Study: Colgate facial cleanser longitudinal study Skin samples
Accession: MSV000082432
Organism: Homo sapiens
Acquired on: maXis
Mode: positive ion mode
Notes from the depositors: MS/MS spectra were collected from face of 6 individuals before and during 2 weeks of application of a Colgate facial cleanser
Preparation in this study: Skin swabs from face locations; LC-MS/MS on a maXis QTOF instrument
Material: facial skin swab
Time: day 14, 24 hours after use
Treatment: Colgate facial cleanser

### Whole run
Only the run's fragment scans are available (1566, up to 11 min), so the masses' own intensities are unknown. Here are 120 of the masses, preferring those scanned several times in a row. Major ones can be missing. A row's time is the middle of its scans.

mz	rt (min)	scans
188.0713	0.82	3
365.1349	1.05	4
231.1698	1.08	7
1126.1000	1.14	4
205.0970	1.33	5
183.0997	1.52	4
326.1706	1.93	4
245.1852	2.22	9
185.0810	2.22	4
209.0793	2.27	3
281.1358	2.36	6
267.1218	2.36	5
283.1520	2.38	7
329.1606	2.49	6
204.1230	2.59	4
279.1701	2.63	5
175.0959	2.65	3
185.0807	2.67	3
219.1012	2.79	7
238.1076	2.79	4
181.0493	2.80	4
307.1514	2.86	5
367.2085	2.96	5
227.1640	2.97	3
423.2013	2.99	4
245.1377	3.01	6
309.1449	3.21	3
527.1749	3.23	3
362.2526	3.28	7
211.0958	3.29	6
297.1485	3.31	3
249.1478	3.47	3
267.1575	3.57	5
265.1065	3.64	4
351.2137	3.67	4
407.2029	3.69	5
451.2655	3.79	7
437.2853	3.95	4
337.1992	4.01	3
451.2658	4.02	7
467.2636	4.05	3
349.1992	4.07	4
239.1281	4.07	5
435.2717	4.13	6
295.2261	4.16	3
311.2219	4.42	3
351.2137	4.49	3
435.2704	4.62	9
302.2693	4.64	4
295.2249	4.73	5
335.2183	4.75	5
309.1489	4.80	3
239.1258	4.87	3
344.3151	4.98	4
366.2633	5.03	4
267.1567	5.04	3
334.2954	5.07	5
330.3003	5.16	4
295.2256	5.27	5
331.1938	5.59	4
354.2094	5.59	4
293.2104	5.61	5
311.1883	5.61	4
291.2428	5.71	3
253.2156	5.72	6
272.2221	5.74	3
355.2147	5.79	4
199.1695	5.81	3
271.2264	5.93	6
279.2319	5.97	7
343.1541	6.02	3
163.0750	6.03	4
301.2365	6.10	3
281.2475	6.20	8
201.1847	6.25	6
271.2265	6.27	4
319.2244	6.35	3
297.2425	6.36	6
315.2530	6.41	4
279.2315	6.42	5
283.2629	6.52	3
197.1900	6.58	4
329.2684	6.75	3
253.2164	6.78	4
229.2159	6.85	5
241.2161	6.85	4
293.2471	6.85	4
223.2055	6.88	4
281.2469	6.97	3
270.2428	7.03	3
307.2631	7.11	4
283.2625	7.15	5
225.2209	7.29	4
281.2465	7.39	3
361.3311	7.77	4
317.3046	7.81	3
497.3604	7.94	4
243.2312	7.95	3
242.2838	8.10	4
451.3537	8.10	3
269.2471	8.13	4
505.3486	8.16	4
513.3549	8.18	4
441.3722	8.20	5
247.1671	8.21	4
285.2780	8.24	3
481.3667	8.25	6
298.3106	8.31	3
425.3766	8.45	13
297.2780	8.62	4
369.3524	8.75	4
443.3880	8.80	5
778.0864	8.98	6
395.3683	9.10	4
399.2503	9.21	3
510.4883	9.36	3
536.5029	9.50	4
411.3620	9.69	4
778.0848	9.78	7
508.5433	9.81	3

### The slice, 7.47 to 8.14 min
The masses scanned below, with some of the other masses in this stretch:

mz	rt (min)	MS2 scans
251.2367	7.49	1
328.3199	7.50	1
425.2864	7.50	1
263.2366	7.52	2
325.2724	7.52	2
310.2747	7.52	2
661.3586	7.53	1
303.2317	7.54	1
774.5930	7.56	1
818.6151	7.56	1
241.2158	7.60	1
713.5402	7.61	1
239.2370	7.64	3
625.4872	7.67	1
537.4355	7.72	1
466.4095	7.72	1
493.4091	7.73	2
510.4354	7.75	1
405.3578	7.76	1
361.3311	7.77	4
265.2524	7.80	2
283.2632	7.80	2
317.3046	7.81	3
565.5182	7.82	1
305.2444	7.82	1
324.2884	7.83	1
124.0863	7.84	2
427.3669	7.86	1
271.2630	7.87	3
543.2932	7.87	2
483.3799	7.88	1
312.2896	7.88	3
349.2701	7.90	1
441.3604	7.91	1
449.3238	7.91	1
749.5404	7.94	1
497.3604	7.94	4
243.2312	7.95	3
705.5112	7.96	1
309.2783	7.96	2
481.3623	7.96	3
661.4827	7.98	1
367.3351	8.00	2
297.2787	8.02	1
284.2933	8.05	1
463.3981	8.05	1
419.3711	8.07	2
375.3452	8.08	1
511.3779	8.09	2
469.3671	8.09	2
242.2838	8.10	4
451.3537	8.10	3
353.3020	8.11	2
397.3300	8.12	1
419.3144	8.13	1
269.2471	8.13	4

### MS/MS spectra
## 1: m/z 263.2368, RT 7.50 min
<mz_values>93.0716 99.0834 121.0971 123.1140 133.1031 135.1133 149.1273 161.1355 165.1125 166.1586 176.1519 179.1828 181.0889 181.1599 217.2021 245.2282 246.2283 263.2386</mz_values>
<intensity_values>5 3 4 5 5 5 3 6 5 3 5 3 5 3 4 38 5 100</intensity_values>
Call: Likely formula C18H30O ([M+H]+, ion C18H31O+).

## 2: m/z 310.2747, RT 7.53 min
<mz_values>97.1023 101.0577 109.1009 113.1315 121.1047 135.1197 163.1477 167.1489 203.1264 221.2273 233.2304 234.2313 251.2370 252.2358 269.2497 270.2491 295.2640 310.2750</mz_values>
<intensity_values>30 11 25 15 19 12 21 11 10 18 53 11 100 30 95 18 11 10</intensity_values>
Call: Best ion formula, uncertain: C19H36NO2+.

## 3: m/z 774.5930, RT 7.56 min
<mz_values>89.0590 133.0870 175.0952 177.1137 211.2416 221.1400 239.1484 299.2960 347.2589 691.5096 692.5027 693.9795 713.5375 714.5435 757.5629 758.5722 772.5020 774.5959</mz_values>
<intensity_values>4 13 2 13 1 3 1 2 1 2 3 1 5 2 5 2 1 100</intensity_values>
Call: Best ion formula, uncertain: C39H84NO13+. Confidence 0.75.
Assigned peaks:
  89.0590 = C4H9O2+
  133.0870 = C6H13O3+
  175.0952 = C8H15O4+
  211.2416 = C15H31+
  239.1484 = C10H23O6+
  299.2960 = C19H39O2+
  347.2589 = C22H35O3+
  713.5375 = C37H77O12+ (C2H7NO lost)
  757.5629 = C39H81O13+ (NH3 lost)
  774.5959 = C39H84NO13+ (precursor)

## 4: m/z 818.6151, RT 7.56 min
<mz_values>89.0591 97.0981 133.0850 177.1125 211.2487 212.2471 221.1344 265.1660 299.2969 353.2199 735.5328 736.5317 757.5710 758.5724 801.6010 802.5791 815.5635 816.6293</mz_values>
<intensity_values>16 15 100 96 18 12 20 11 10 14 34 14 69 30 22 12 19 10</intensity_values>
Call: Fragments with one fitting formula: 89.0591 C4H9O2+.

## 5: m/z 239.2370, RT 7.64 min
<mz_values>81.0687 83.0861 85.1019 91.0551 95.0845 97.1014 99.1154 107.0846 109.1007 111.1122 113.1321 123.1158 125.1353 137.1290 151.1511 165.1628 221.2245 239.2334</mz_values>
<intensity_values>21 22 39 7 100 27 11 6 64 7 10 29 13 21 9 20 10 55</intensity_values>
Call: Candidate ion formulas, none certain: C16H31O+ 0.94. Under C16H31O+: assigned product ions: 221.2245 C16H29+, 165.1628 C12H21+, 123.1158 C9H15+, 113.1321 C8H17+, 109.1007 C8H13+, 107.0846 C8H11+, 99.1154 C7H15+, 97.1014 C7H13+, 95.0845 C7H11+, 85.1019 C6H13+, 83.0861 C6H11+, 81.0687 C6H9+.

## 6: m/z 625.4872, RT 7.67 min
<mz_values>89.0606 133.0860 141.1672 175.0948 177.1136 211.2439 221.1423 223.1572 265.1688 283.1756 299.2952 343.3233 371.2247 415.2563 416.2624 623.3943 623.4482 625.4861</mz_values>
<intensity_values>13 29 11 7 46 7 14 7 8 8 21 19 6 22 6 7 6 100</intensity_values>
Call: Best ion formula, uncertain: C33H69O10+. This scan alone may not settle the call.

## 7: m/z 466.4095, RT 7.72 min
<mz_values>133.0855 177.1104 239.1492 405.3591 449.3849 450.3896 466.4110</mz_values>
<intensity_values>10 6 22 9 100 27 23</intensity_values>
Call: [M+NH4]+ of C25H52O6; a weak lead is CCCCCCCCCCCCCCCOCCOCCOCCOCCOCCO or something close to it. Confidence 0.58.
Assigned peaks:
  239.1492 = C10H23O6+
  405.3591 = C23H49O5+ (C2H7NO lost)
  449.3849 = C25H53O6+ (NH3 lost)
  466.4110 = C25H56NO6+ (precursor)

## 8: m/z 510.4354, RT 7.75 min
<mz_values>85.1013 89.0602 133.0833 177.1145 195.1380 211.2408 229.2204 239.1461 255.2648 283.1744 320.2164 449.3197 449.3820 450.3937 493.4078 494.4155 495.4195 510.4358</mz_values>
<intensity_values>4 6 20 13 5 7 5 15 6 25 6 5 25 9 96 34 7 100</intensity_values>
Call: [M+NH4]+ of C27H56O7; a weak lead is CCCCCCCCCCCCCCCOCCOCCOCCOCCOCCOCCO or something close to it. Confidence 0.59. Likely class: Organooxygen compounds.
Assigned peaks:
  85.1013 = C6H13+
  195.1380 = C12H19O2+
  211.2408 = C15H31+
  283.1744 = C12H27O7+
  449.3820 = C25H53O6+ (C2H7NO lost)
  493.4078 = C27H57O7+ (NH3 lost)
  510.4358 = C27H60NO7+ (precursor)

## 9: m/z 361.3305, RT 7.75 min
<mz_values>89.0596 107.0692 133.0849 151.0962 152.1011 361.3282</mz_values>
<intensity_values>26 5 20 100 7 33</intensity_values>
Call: [M+H]+ of C21H44O4; a weak lead is 2-[2-(2-pentadecoxyethoxy)ethoxy]ethanol, CCCCCCCCCCCCCCCOCCOCCOCCO or something close to it. Confidence 0.68. Likely class: Organooxygen compounds.
Assigned peaks:
  107.0692 = C4H11O3+
  151.0962 = C6H15O4+
  361.3282 = C21H45O4+ (precursor)

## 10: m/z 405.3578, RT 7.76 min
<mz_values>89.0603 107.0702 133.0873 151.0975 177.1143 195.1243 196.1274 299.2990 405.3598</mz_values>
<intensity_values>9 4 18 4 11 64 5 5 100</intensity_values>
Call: The ion is C23H49O5+. This scan alone may not settle the call.

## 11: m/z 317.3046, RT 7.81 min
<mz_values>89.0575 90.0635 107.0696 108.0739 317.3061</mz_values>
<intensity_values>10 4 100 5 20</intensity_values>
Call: Likely formula C19H40O3 ([M+H]+, ion C19H41O3+). This scan alone may not settle the call. Confidence 0.82.
Ranked candidates for C19H40O3 [M+H]+:
  2-(2-pentadecoxyethoxy)ethanol, CCCCCCCCCCCCCCCOCCOCCO: 24%
  2-[2-(3,7,11-trimethyldodecoxy)ethoxy]ethanol, CC(C)CCCC(C)CCCC(C)CCOCCOCCO: 6%
  CC(C)CCCCCCCCCCCCOCCOCCO (in silico): 3%
  not listed: 67%
Assigned peaks:
  107.0696 = C4H11O3+
  317.3061 = C19H41O3+ (precursor)

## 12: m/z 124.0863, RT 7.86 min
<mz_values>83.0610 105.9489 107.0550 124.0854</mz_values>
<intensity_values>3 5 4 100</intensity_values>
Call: Best ion formula, uncertain: C6H10N3+.

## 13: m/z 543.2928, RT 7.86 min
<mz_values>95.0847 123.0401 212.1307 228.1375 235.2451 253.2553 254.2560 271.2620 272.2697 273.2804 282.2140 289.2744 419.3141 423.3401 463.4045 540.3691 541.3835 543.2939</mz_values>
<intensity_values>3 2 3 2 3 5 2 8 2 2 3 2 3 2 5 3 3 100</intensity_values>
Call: Not annotated.

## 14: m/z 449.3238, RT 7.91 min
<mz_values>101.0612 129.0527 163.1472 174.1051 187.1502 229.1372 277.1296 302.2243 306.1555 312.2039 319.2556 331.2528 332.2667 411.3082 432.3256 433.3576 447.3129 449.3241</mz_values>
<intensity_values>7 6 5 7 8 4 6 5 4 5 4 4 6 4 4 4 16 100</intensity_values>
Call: Best ion formula, uncertain: C27H45O5+. This scan alone may not settle the call.

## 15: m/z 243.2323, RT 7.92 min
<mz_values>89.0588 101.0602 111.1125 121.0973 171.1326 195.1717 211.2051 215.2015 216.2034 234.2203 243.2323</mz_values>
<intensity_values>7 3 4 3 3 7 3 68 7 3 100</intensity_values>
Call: A weak lead: FA 13:0 ethyl ester, C15H30O2, [M+H]+. Confidence 0.63.
Assigned peaks:
  101.0602 = C5H9O2+
  211.2051 = C14H27O+ (CH4O lost)
  215.2015 = C13H27O2+ (C2H4 lost)
  243.2323 = C15H31O2+ (precursor)

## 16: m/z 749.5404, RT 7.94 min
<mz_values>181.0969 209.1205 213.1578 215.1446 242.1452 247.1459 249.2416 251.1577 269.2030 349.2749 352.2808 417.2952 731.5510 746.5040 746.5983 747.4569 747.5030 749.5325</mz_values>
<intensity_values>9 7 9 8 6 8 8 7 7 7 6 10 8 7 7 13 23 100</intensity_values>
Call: Best ion formula, uncertain: C38H78NaO12+. Another ion of the same compound would help confirm this.

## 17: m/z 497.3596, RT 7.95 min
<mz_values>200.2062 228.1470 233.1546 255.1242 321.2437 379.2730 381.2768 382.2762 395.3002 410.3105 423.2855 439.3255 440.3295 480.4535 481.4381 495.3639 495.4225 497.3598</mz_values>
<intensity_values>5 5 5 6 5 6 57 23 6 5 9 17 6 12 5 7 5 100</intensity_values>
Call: Best ion formula, uncertain: C30H50NaO4+.

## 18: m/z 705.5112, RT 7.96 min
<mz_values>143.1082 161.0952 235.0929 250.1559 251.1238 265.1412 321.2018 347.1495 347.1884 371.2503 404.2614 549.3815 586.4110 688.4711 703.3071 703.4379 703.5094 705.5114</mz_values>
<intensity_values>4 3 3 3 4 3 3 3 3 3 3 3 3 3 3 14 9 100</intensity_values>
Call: Best ion formula, uncertain: C36H74NaO11+. Another ion of the same compound would help confirm this.

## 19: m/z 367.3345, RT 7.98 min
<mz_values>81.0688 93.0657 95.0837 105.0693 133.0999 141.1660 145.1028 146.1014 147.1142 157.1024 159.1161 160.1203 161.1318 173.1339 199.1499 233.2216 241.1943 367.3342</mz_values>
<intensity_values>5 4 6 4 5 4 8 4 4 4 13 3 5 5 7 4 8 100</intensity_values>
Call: The ion is C27H43+.

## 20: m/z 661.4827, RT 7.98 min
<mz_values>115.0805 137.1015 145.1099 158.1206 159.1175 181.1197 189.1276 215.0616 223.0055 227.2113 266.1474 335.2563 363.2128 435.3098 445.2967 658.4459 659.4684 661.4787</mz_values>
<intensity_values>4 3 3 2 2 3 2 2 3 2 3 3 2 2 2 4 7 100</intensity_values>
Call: Fragments with one fitting formula: 159.1175 C12H15+.

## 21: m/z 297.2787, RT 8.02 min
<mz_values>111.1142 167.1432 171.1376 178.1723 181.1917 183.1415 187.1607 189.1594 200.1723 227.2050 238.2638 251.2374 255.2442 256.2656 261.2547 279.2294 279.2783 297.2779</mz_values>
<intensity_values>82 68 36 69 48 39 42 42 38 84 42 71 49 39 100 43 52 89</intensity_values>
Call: Best ion formula, uncertain: C19H37O2+. Some main peaks are unassigned, so the spectrum may be mixed.

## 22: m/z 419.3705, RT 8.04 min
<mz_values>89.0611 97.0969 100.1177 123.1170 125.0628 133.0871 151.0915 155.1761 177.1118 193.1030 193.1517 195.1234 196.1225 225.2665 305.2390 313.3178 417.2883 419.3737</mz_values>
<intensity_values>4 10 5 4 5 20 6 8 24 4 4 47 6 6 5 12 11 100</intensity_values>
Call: Likely formula C24H50O5 ([M+H]+, ion C24H51O5+). Confidence 0.75.
Ranked candidates for C24H50O5 [M+H]+:
  2-[2-[2-(2-hexadecoxyethoxy)ethoxy]ethoxy]ethanol, CCCCCCCCCCCCCCCCOCCOCCOCCOCCO: 38%
  1-[2-[2-[2-(2-hexoxyethoxy)ethoxy]ethoxy]ethoxy]decane, CCCCCCCCCCOCCOCCOCCOCCOCCCCCC: 4%
  2-[2-[2-(2-hexadecan-5-yloxyethoxy)ethoxy]ethoxy]ethanol, CCCCCCCCCCCC(CCCC)OCCOCCOCCOCCO: 3%
  not listed: 55%
Assigned peaks:
  123.1170 = C9H15+
  195.1234 = C8H19O5+
  419.3737 = C24H51O5+ (precursor)

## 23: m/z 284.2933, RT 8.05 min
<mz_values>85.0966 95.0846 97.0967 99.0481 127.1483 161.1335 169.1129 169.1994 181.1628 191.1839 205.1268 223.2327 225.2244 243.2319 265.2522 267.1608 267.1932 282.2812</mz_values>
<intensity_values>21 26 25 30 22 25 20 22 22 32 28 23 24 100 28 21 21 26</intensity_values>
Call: Best ion formula, uncertain: C18H38NO+. Some main peaks are unassigned, so the spectrum may be mixed.

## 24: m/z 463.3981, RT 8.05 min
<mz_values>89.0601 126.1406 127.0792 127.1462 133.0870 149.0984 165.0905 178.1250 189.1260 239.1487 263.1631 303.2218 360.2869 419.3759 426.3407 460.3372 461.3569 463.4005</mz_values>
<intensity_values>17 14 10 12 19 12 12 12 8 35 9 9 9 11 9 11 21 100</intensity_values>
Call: Best ion formula, uncertain: C26H55O6+.

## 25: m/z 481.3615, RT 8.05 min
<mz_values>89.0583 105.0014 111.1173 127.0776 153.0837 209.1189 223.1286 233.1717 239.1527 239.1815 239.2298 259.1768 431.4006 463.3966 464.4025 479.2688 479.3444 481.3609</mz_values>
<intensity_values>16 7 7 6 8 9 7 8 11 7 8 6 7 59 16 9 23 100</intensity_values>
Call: Fragments with one fitting formula: 111.1173 C8H15+, 89.0583 C4H9O2+.

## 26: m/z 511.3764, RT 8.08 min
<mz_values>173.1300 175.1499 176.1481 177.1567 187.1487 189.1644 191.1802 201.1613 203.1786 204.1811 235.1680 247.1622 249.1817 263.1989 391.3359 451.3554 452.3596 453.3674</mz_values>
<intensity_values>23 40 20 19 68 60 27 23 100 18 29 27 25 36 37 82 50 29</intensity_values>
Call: The ion is C33H51O4+. This scan alone may not settle the call. Confidence 0.95.
Assigned peaks:
  187.1487 = C14H19+
  189.1644 = C14H21+
  191.1802 = C14H23+
  203.1786 = C15H23+
  235.1680 = C15H23O2+
  263.1989 = C17H27O2+
  391.3359 = C29H43+
  451.3554 = C31H47O2+ (C2H4O2 lost)

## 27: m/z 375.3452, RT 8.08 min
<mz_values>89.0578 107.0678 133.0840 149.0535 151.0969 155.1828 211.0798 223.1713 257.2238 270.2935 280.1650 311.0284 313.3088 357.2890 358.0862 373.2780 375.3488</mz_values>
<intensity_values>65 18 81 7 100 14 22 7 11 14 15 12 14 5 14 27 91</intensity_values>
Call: [M+H]+ of C22H46O4; a weak lead is 2-[2-(2-hexadecoxyethoxy)ethoxy]ethanol, CCCCCCCCCCCCCCCCOCCOCCOCCO or something close to it.

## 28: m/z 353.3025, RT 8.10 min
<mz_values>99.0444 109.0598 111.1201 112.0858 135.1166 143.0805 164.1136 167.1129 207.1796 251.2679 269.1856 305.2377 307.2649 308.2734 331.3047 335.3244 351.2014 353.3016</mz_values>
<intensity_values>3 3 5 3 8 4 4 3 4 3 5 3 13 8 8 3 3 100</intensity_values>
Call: Best ion formula, uncertain: C22H41O3+. This scan alone may not settle the call.

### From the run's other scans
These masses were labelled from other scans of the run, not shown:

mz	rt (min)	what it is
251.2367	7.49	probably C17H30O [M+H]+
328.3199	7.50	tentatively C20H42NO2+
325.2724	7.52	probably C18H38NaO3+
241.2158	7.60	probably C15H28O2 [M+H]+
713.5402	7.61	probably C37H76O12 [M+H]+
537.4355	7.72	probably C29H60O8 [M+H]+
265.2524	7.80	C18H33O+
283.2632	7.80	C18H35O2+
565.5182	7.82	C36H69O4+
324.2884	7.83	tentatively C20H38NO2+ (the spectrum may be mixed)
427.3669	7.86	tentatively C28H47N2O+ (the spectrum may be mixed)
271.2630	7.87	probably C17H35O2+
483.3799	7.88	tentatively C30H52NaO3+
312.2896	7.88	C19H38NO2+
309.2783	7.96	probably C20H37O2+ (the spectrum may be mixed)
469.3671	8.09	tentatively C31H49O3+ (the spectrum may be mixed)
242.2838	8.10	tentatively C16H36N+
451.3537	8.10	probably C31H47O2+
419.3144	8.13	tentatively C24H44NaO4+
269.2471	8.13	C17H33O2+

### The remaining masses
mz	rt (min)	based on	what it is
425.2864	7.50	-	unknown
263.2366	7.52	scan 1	probably C18H30O [M+H]+
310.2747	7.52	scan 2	tentatively C19H36NO2+
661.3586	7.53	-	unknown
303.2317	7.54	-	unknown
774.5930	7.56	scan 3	tentatively C39H84NO13+
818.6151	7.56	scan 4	unknown
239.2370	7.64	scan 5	unknown
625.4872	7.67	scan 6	tentatively C33H69O10+
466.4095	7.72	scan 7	tentatively CCCCCCCCCCCCCCCOCCOCCOCCOCCOCCO or an isomer, C25H52O6 [M+NH4]+, usually a lab contaminant
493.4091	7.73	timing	probably [M+H]+ of the molecule that gives 510.4354 (tentatively CCCCCCCCCCCCCCCOCCOCCOCCOCCOCCOCCO or an isomer), usually a lab contaminant
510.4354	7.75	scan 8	tentatively CCCCCCCCCCCCCCCOCCOCCOCCOCCOCCOCCO or an isomer, C27H56O7 [M+NH4]+, usually a lab contaminant
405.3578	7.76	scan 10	probably C23H49O5+
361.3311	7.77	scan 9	tentatively 2-[2-(2-pentadecoxyethoxy)ethoxy]ethanol or an isomer, C21H44O4 [M+H]+, usually a lab contaminant
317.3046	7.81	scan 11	probably C19H40O3 [M+H]+
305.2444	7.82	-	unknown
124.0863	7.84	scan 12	tentatively C6H10N3+
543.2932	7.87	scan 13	unknown
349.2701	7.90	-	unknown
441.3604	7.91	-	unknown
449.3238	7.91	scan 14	tentatively C27H45O5+
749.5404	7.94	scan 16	tentatively C38H78NaO12+
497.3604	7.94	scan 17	tentatively C30H50NaO4+
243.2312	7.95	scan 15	tentatively FA 13:0 ethyl ester, C15H30O2 [M+H]+
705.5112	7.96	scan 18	tentatively C36H74NaO11+
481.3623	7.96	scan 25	unknown
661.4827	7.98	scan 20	unknown
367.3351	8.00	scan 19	probably C27H43+
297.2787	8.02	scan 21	tentatively C19H37O2+ (the spectrum may be mixed)
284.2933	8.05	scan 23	tentatively C18H38NO+ (the spectrum may be mixed)
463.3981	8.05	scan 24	tentatively C26H55O6+
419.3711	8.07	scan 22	probably C24H50O5 [M+H]+
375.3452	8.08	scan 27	tentatively 2-[2-(2-hexadecoxyethoxy)ethoxy]ethanol or an isomer, C22H46O4 [M+H]+, usually a lab contaminant
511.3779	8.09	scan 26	probably C33H51O4+
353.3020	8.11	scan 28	tentatively C22H41O3+
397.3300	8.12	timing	probably [M+Na]+ of the molecule that gives 375.3452 (tentatively 2-[2-(2-hexadecoxyethoxy)ethoxy]ethanol or an isomer), usually a lab contaminant

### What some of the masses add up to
- At 7.75 min, 2 masses probably come from one molecule, tentatively CCCCCCCCCCCCCCCOCCOCCOCCOCCOCCOCCO or an isomer (C27H56O7), usually a lab contaminant: 510.4354 [M+NH4]+ and 493.4091 [M+H]+.
- At 8.08 min, 2 masses probably come from one molecule, tentatively 2-[2-(2-hexadecoxyethoxy)ethoxy]ethanol or an isomer (C22H46O4), usually a lab contaminant: 375.3452 [M+H]+ and 397.3300 [M+Na]+.